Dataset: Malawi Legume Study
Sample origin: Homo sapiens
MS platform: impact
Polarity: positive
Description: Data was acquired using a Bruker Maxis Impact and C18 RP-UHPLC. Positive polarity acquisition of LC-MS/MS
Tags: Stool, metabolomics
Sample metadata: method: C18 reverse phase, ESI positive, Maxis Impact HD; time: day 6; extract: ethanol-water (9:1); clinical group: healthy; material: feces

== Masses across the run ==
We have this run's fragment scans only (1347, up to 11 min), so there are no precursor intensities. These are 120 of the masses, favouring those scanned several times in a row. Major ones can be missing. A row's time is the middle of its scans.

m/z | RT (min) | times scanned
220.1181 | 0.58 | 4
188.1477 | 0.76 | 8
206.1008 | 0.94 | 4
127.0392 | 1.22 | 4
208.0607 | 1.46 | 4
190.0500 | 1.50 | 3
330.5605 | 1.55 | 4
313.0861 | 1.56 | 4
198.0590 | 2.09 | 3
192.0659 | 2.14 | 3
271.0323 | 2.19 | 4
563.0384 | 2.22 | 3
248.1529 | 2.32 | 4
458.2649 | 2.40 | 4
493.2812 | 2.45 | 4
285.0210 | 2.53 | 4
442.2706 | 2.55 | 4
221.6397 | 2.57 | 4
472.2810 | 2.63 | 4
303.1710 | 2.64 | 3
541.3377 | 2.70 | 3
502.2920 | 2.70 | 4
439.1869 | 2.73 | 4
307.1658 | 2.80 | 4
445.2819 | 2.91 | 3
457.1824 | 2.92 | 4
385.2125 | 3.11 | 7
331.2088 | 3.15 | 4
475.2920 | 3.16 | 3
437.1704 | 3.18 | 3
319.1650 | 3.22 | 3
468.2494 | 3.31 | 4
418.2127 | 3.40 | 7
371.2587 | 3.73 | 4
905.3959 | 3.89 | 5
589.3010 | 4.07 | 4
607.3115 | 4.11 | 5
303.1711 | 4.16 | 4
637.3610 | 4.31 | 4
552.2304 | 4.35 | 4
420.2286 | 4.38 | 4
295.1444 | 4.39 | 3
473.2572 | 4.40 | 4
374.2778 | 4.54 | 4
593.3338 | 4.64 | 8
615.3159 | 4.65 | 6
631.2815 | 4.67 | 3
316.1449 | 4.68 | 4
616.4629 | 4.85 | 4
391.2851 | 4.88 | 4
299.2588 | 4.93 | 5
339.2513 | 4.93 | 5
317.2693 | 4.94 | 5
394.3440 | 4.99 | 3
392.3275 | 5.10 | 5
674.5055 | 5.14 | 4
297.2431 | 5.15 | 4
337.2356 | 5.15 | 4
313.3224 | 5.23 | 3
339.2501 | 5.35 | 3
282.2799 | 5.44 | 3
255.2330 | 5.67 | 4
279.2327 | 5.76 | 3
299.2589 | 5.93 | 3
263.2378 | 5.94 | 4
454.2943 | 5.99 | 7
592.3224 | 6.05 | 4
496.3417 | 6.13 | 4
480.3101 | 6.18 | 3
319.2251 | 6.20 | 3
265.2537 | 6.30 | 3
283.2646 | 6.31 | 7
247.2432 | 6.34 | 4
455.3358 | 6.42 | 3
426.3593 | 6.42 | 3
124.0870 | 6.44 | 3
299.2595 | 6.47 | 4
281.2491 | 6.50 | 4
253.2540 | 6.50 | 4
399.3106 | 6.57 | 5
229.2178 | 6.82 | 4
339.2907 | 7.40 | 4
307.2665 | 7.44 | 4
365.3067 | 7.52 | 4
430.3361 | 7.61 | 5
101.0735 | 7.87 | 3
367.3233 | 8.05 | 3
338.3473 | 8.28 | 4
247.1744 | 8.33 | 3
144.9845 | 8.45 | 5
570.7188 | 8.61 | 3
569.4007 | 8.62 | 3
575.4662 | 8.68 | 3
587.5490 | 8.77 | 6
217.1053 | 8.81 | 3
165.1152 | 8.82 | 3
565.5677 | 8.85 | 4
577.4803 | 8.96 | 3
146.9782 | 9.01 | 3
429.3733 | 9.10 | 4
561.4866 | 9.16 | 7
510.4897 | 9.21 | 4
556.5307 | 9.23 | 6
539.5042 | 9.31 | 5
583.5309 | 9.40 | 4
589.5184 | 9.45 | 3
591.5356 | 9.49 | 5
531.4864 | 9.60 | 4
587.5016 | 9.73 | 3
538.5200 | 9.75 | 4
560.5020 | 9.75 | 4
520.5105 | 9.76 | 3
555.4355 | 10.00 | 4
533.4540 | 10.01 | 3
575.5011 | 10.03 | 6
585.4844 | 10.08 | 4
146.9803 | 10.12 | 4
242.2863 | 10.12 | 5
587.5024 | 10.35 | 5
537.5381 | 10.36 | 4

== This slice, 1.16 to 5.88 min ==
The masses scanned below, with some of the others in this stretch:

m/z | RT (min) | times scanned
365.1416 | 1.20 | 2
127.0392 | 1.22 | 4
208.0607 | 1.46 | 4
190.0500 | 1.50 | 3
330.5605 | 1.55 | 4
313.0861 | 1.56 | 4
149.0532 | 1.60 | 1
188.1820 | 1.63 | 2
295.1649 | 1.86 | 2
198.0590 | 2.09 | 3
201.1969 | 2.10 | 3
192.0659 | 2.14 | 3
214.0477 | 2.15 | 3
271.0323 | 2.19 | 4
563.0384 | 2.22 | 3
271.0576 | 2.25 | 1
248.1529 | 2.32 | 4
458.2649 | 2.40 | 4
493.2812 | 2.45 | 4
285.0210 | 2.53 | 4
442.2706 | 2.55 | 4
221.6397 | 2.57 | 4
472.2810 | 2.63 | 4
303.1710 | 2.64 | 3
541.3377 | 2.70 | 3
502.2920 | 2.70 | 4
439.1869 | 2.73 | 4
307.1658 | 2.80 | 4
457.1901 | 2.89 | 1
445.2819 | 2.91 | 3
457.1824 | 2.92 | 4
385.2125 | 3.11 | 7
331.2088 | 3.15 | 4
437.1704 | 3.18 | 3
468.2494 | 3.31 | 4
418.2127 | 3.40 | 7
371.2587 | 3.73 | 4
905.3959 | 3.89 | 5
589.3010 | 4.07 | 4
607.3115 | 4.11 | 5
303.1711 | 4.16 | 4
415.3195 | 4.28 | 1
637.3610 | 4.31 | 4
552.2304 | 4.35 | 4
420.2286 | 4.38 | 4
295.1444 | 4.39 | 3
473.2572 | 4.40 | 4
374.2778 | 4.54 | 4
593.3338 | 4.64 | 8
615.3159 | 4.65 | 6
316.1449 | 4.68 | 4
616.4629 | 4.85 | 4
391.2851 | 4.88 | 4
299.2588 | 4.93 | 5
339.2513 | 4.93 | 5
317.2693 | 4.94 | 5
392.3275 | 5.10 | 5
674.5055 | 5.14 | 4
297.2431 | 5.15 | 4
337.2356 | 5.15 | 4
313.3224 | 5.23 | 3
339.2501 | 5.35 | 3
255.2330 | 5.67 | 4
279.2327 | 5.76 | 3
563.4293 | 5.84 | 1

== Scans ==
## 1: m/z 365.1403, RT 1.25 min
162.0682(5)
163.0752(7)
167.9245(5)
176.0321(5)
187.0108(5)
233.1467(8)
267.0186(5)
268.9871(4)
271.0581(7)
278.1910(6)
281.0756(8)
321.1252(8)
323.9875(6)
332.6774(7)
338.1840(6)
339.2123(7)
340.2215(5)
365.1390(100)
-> Best ion formula, uncertain: C17H26NaO5S+. This ion alone may not settle the call.

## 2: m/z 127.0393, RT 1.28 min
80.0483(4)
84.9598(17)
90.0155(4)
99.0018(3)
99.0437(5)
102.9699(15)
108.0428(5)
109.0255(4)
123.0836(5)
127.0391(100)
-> Best ion formula, uncertain: C6H7O3+. This scan alone may not settle the call.

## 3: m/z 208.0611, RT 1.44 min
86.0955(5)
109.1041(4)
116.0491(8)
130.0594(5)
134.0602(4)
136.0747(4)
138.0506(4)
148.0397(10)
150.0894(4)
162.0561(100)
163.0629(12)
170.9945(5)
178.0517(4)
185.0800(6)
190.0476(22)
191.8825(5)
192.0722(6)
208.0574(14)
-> Likely formula C10H9NO4 ([M+H]+, ion C10H10NO4+). This scan alone may not settle the call. (p = 0.88).
Peak formulas, by exact mass:
163.0629 = C9H9NO2+•
162.0561 = C9H8NO2+ loss of CH2O2
148.0397 = C8H6NO2+ loss of C2H4O2
134.0602 = C8H8NO+ loss of C2H2O3
116.0491 = C8H6N+ loss of C2H4O4

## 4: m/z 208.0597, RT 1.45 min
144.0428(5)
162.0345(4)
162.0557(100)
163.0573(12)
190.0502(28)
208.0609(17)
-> Likely formula C10H9NO4 ([M+H]+, ion C10H10NO4+). This scan alone may not settle the call. (p = 0.88).
Peak formulas, by exact mass:
208.0609 = precursor
190.0502 = C10H8NO3+ loss of H2O
162.0557 = C9H8NO2+ loss of CH2O2

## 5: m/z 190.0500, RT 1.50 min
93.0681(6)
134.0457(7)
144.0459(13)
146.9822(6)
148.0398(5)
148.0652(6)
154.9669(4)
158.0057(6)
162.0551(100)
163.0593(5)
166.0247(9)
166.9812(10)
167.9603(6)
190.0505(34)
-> Elutes with scan 3, and the two masses fit one molecule, C10H9NO4, as [M+H]+ there and [M+H-H2O]+ here. That would make the ion C10H8NO3+.
Peak formulas, by exact mass:
190.0505 = precursor
162.0551 = C9H8NO2+ loss of CO
148.0398 = C8H6NO2+ loss of C2H2O
Possible structures for C10H7NO3 [M+H]+ (probability):
Kynurenic acid, O=C(O)c1cc(=O)c2ccccc2[nH]1 (12%)
other (88%)

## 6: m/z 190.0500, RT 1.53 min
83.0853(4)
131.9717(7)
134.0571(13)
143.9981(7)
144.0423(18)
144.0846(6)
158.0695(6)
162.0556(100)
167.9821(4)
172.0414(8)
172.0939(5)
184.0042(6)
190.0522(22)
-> Appears at about the same time as scan 3, and the two masses fit one molecule, C10H9NO4, as [M+H]+ there and [M+H-H2O]+ here. So this ion is probably C10H8NO3+.
Peak formulas, by exact mass:
190.0522 = precursor
162.0556 = C9H8NO2+ loss of CO

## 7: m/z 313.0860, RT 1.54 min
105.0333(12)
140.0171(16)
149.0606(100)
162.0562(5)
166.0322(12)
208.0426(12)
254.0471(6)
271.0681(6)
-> Likely Acetaminophen mercapturate, CC(=O)Nc1ccc(O)c(SCC(NC(C)=O)C(=O)O)c1 (C13H16N2O5S, [M+H]+). This scan alone may not settle the call. (p = 0.70).
Peak formulas, by exact mass:
254.0471 = C11H12NO4S+ loss of C2H5NO
208.0426 = C10H10NO2S+
166.0322 = C8H8NOS+
149.0606 = C9H9O2+
140.0171 = C6H6NOS+
105.0333 = C7H5O+
Possible structures for C13H16N2O5S [M+H]+ (probability):
Acetaminophen mercapturate, CC(=O)Nc1ccc(O)c(SCC(NC(C)=O)C(=O)O)c1 (70%)
other (30%)

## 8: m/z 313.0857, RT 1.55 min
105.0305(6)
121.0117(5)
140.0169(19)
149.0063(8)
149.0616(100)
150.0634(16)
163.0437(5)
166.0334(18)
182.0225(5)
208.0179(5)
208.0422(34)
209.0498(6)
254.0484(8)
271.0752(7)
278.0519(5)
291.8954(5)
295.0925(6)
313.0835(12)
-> The ion is C13H17N2O5S+. Some main peaks are unassigned, so the spectrum may be mixed.

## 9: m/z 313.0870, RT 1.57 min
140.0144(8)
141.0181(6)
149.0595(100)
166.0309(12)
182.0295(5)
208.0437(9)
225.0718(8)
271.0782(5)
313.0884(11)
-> Likely Acetaminophen mercapturate, CC(=O)Nc1ccc(O)c(SCC(NC(C)=O)C(=O)O)c1 (C13H16N2O5S, [M+H]+). This scan alone may not settle the call. (p = 0.70).
Peak formulas, by exact mass:
313.0884 = precursor
208.0437 = C10H10NO2S+
149.0595 = C9H9O2+
141.0181 = C6H5O4+
Possible structures for C13H16N2O5S [M+H]+ (probability):
Acetaminophen mercapturate, CC(=O)Nc1ccc(O)c(SCC(NC(C)=O)C(=O)O)c1 (70%)
other (30%)

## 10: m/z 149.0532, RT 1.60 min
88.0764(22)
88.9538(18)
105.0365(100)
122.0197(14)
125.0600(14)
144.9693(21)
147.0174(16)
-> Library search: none. Formula: undetermined. Small ions: 88.0764 C4H10NO+.

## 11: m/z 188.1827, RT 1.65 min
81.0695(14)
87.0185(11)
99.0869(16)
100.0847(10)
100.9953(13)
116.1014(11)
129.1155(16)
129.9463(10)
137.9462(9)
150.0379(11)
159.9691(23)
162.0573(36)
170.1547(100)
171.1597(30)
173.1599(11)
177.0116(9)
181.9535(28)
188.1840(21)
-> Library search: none. Formula: undetermined.

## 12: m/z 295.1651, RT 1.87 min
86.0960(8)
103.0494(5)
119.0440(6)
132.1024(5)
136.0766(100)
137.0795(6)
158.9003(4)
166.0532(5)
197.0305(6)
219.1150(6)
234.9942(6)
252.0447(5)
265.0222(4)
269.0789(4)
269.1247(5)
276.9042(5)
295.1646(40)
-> Tentatively H-Tyr-Leu-OH, CC(C)CC(NC(=O)C(N)Cc1ccc(O)cc1)C(=O)O or a related isomer (C15H22N2O4, [M+H]+). (p = 0.60). Likely class: Carboxylic acids and derivatives.
Peak formulas, by exact mass:
295.1646 = precursor
136.0766 = C8H10NO+
132.1024 = C6H14NO2+
103.0494 = C3H7N2O2+
86.0960 = C5H12N+
Possible structures for C15H22N2O4 [M+H]+ (probability):
H-Tyr-Leu-OH, CC(C)CC(NC(=O)C(N)Cc1ccc(O)cc1)C(=O)O (20%)
H-Tyr-Ile-OH, CCC(C)C(NC(=O)C(N)Cc1ccc(O)cc1)C(=O)O (7%)
CCCCC(NC(=O)C(N)Cc1ccc(O)cc1)C(=O)O (5%)
other (68%)

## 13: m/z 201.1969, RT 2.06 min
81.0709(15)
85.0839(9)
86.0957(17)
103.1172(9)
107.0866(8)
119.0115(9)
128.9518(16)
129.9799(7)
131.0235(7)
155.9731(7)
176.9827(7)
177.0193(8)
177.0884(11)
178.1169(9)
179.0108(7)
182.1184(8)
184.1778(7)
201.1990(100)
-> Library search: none. Formula: undetermined. Small ions: 86.0957 C5H12N+.

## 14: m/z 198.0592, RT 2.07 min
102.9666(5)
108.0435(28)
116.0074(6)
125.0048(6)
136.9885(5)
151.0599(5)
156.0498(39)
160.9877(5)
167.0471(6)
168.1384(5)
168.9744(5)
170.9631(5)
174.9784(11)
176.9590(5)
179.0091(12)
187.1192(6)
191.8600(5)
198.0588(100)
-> Best ion formula, uncertain: C9H12NO2S+. This scan alone may not settle the call.

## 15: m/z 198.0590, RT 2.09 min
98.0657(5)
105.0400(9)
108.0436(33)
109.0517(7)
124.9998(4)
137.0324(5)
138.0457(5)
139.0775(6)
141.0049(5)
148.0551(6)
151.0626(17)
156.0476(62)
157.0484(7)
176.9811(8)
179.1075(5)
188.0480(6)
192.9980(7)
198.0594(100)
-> Best ion formula, uncertain: C9H12NO2S+. (p = 0.79).
Peak formulas, by exact mass:
198.0594 = precursor
156.0476 = C7H10NOS+ loss of C2H2O
151.0626 = C8H9NO2+•
109.0517 = C6H7NO+•
108.0436 = C6H6NO+ loss of C3H6OS

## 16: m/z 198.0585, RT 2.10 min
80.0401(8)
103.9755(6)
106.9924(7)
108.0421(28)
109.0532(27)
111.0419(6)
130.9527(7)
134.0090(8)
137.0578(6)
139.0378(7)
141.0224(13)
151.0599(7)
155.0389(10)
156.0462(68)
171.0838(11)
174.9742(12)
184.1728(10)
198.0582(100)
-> Best ion formula, uncertain: C9H12NO2S+. This scan alone may not settle the call. Some main peaks are unassigned, so the spectrum may be mixed.

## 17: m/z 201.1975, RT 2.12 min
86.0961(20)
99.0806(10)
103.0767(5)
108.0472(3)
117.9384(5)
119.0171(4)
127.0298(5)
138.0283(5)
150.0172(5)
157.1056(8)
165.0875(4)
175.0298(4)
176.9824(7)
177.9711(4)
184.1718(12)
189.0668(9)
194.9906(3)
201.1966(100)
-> The ion is C11H25N2O+. This scan alone may not settle the call.

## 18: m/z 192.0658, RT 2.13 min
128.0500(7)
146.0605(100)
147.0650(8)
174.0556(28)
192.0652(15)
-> Likely (2-oxo-2,3-dihydro-1H-indol-3-yl)acetic acid, O=C(O)CC1C(O)=Nc2ccccc21 (C10H9NO3, [M+H]+). (p = 0.78).
Peak formulas, by exact mass:
192.0652 = precursor
174.0556 = C10H8NO2+ loss of H2O
146.0605 = C9H8NO+ loss of CH2O2
128.0500 = C9H6N+ loss of CH2O2 + H2O
Possible structures for C10H9NO3 [M+H]+ (probability):
(2-oxo-2,3-dihydro-1H-indol-3-yl)acetic acid, O=C(O)CC1C(O)=Nc2ccccc21 (78%)
4-hydroxy-1,2-dihydroquinoline-2-carboxylic acid, O=C(O)C1C=C(O)c2ccccc2N1 (3%)
other (19%)

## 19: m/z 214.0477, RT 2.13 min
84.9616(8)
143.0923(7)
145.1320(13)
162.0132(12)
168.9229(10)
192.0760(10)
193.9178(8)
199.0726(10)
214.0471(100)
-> Elutes with scan 18, and together they fit one molecule, C10H9NO3, as [M+H]+ there and [M+Na]+ here. So this ion is probably C10H9NNaO3+.

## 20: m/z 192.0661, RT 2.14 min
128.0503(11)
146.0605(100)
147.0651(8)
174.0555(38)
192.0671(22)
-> Likely (2-oxo-2,3-dihydro-1H-indol-3-yl)acetic acid, O=C(O)CC1C(O)=Nc2ccccc21 (C10H9NO3, [M+H]+). (p = 0.78).
Peak formulas, by exact mass:
192.0671 = precursor
174.0555 = C10H8NO2+ loss of H2O
146.0605 = C9H8NO+ loss of CH2O2
128.0503 = C9H6N+ loss of CH2O2 + H2O
Possible structures for C10H9NO3 [M+H]+ (probability):
(2-oxo-2,3-dihydro-1H-indol-3-yl)acetic acid, O=C(O)CC1C(O)=Nc2ccccc21 (78%)
4-hydroxy-1,2-dihydroquinoline-2-carboxylic acid, O=C(O)C1C=C(O)c2ccccc2N1 (3%)
other (19%)

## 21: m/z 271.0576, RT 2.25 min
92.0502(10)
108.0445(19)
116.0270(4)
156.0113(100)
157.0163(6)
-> Best ion formula, uncertain: C11H15N2O2S2+. (p = 0.53).
Peak formulas, by exact mass:
156.0113 = C6H6NO2S+
108.0445 = C6H6NO+
92.0502 = C6H6N+

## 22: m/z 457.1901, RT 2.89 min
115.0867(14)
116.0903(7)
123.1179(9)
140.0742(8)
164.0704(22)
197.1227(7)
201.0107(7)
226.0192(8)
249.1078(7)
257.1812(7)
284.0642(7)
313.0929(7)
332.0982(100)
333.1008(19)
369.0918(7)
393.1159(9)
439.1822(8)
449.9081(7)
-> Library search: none. Formula: undetermined. Small ions: 123.1179 C9H15+, 115.0867 C5H11N2O+.

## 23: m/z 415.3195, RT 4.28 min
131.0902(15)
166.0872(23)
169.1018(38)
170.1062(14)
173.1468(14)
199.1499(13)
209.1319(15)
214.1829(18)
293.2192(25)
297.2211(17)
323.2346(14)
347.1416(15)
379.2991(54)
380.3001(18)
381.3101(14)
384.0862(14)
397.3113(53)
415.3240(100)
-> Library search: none. Formula: undetermined. Precursor loses 2 H2O to 379.2991. Small ions: 169.1018 C13H13+, 166.0872 C9H12NO2+.

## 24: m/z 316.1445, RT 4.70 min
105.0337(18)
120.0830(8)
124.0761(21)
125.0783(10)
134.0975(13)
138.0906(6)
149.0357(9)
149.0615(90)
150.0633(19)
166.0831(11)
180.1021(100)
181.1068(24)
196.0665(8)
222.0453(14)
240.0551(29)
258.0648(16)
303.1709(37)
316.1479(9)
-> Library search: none. Formula: undetermined. Small ions: 134.0975 C9H12N+, 124.0761 C7H10NO+.

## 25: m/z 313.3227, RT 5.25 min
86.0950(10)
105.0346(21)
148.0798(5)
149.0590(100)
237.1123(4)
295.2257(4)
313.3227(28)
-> Best ion formula, uncertain: C19H41N2O+. This scan alone may not settle the call. Some main peaks are unassigned, so the spectrum may be mixed.

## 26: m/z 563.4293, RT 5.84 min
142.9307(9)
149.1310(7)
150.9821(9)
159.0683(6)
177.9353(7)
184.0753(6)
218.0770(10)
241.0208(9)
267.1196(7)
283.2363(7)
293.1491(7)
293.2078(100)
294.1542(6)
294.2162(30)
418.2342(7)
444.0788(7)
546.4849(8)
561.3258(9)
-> Best ion formula, uncertain: C32H60NaO6+. This ion alone may not settle the call. (p = 0.73).
Peak formulas, by exact mass:
293.2078 = C16H30NaO3+
267.1196 = C12H20NaO5+

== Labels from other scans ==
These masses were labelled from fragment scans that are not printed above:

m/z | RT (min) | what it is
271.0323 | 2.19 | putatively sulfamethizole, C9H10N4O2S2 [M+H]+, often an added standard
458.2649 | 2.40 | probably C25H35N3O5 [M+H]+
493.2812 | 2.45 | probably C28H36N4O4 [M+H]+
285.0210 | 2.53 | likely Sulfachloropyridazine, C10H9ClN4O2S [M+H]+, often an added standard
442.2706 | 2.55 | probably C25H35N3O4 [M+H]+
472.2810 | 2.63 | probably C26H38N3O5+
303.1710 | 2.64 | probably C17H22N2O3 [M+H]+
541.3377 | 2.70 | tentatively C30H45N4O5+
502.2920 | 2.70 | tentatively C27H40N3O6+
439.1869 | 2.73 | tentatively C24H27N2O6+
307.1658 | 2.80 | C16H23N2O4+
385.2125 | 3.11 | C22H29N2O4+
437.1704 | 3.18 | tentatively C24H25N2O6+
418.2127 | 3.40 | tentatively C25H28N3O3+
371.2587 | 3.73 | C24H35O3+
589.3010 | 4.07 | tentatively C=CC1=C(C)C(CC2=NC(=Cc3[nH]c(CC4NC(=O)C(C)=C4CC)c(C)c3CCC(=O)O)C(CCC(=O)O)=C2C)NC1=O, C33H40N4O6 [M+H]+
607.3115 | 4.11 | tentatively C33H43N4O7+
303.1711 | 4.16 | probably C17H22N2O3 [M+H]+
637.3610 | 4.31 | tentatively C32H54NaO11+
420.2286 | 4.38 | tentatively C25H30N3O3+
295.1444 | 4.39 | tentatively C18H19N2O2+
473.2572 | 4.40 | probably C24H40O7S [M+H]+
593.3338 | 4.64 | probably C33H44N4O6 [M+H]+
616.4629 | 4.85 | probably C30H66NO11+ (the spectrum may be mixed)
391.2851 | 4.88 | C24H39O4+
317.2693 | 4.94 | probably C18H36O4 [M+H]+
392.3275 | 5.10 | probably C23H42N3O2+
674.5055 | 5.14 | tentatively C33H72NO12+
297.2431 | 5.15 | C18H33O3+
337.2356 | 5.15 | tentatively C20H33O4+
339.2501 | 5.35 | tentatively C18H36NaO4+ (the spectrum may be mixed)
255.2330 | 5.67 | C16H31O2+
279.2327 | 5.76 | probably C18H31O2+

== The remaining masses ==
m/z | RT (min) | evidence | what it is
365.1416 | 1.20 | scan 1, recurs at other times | tentatively C17H26NaO5S+ (perhaps background, or a peak's tail)
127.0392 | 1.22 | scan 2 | tentatively C6H7O3+
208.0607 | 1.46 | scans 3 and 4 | probably C10H9NO4 [M+H]+
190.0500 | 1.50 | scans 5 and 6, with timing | probably [M+H-H2O]+ of the molecule that gives 208.0607 (C10H9NO4)
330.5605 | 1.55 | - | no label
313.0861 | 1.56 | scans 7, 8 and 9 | likely Acetaminophen mercapturate, C13H16N2O5S [M+H]+
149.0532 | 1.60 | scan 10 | no label
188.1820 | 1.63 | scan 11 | no label
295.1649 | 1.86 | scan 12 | tentatively H-Tyr-Leu-OH or an isomer, C15H22N2O4 [M+H]+
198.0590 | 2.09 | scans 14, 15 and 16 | tentatively C9H12NO2S+
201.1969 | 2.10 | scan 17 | probably C11H25N2O+
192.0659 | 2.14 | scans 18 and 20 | likely (2-oxo-2,3-dihydro-1H-indol-3-yl)acetic acid, C10H9NO3 [M+H]+
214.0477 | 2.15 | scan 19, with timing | probably [M+Na]+ of the molecule that gives 192.0659 (likely (2-oxo-2,3-dihydro-1H-indol-3-yl)acetic acid)
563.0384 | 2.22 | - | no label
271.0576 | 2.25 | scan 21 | tentatively C11H15N2O2S2+
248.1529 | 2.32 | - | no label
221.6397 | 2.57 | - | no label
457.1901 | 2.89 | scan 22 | no label
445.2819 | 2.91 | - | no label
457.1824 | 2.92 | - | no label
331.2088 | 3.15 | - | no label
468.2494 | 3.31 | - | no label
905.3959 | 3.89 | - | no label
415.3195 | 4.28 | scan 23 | no label
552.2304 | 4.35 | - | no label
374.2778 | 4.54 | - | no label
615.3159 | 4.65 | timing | probably [M+Na]+ of the molecule that gives 593.3338 (C33H44N4O6)
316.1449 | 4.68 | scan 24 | no label
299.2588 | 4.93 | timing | probably [M+H-H2O]+ of the molecule that gives 317.2693 (C18H36O4)
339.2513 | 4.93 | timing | probably [M+Na]+ of the molecule that gives 317.2693 (C18H36O4)
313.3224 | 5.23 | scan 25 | tentatively C19H41N2O+ (the spectrum may be mixed)
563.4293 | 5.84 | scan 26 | tentatively C32H60NaO6+

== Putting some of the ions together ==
- At 1.46 min, 2 masses probably come from one molecule, C10H9NO4: 208.0607 [M+H]+ and 190.0500 [M+H-H2O]+.
- At 2.14 min, 2 masses probably come from one molecule, likely (2-oxo-2,3-dihydro-1H-indol-3-yl)acetic acid (C10H9NO3): 192.0659 [M+H]+ and 214.0477 [M+Na]+.
- At 4.64 min, 2 masses probably come from one molecule, C33H44N4O6: 593.3338 [M+H]+ and 615.3159 [M+Na]+.
- At 4.94 min, 3 masses probably come from one molecule, C18H36O4: 317.2693 [M+H]+, 339.2513 [M+Na]+ and 299.2588 [M+H-H2O]+.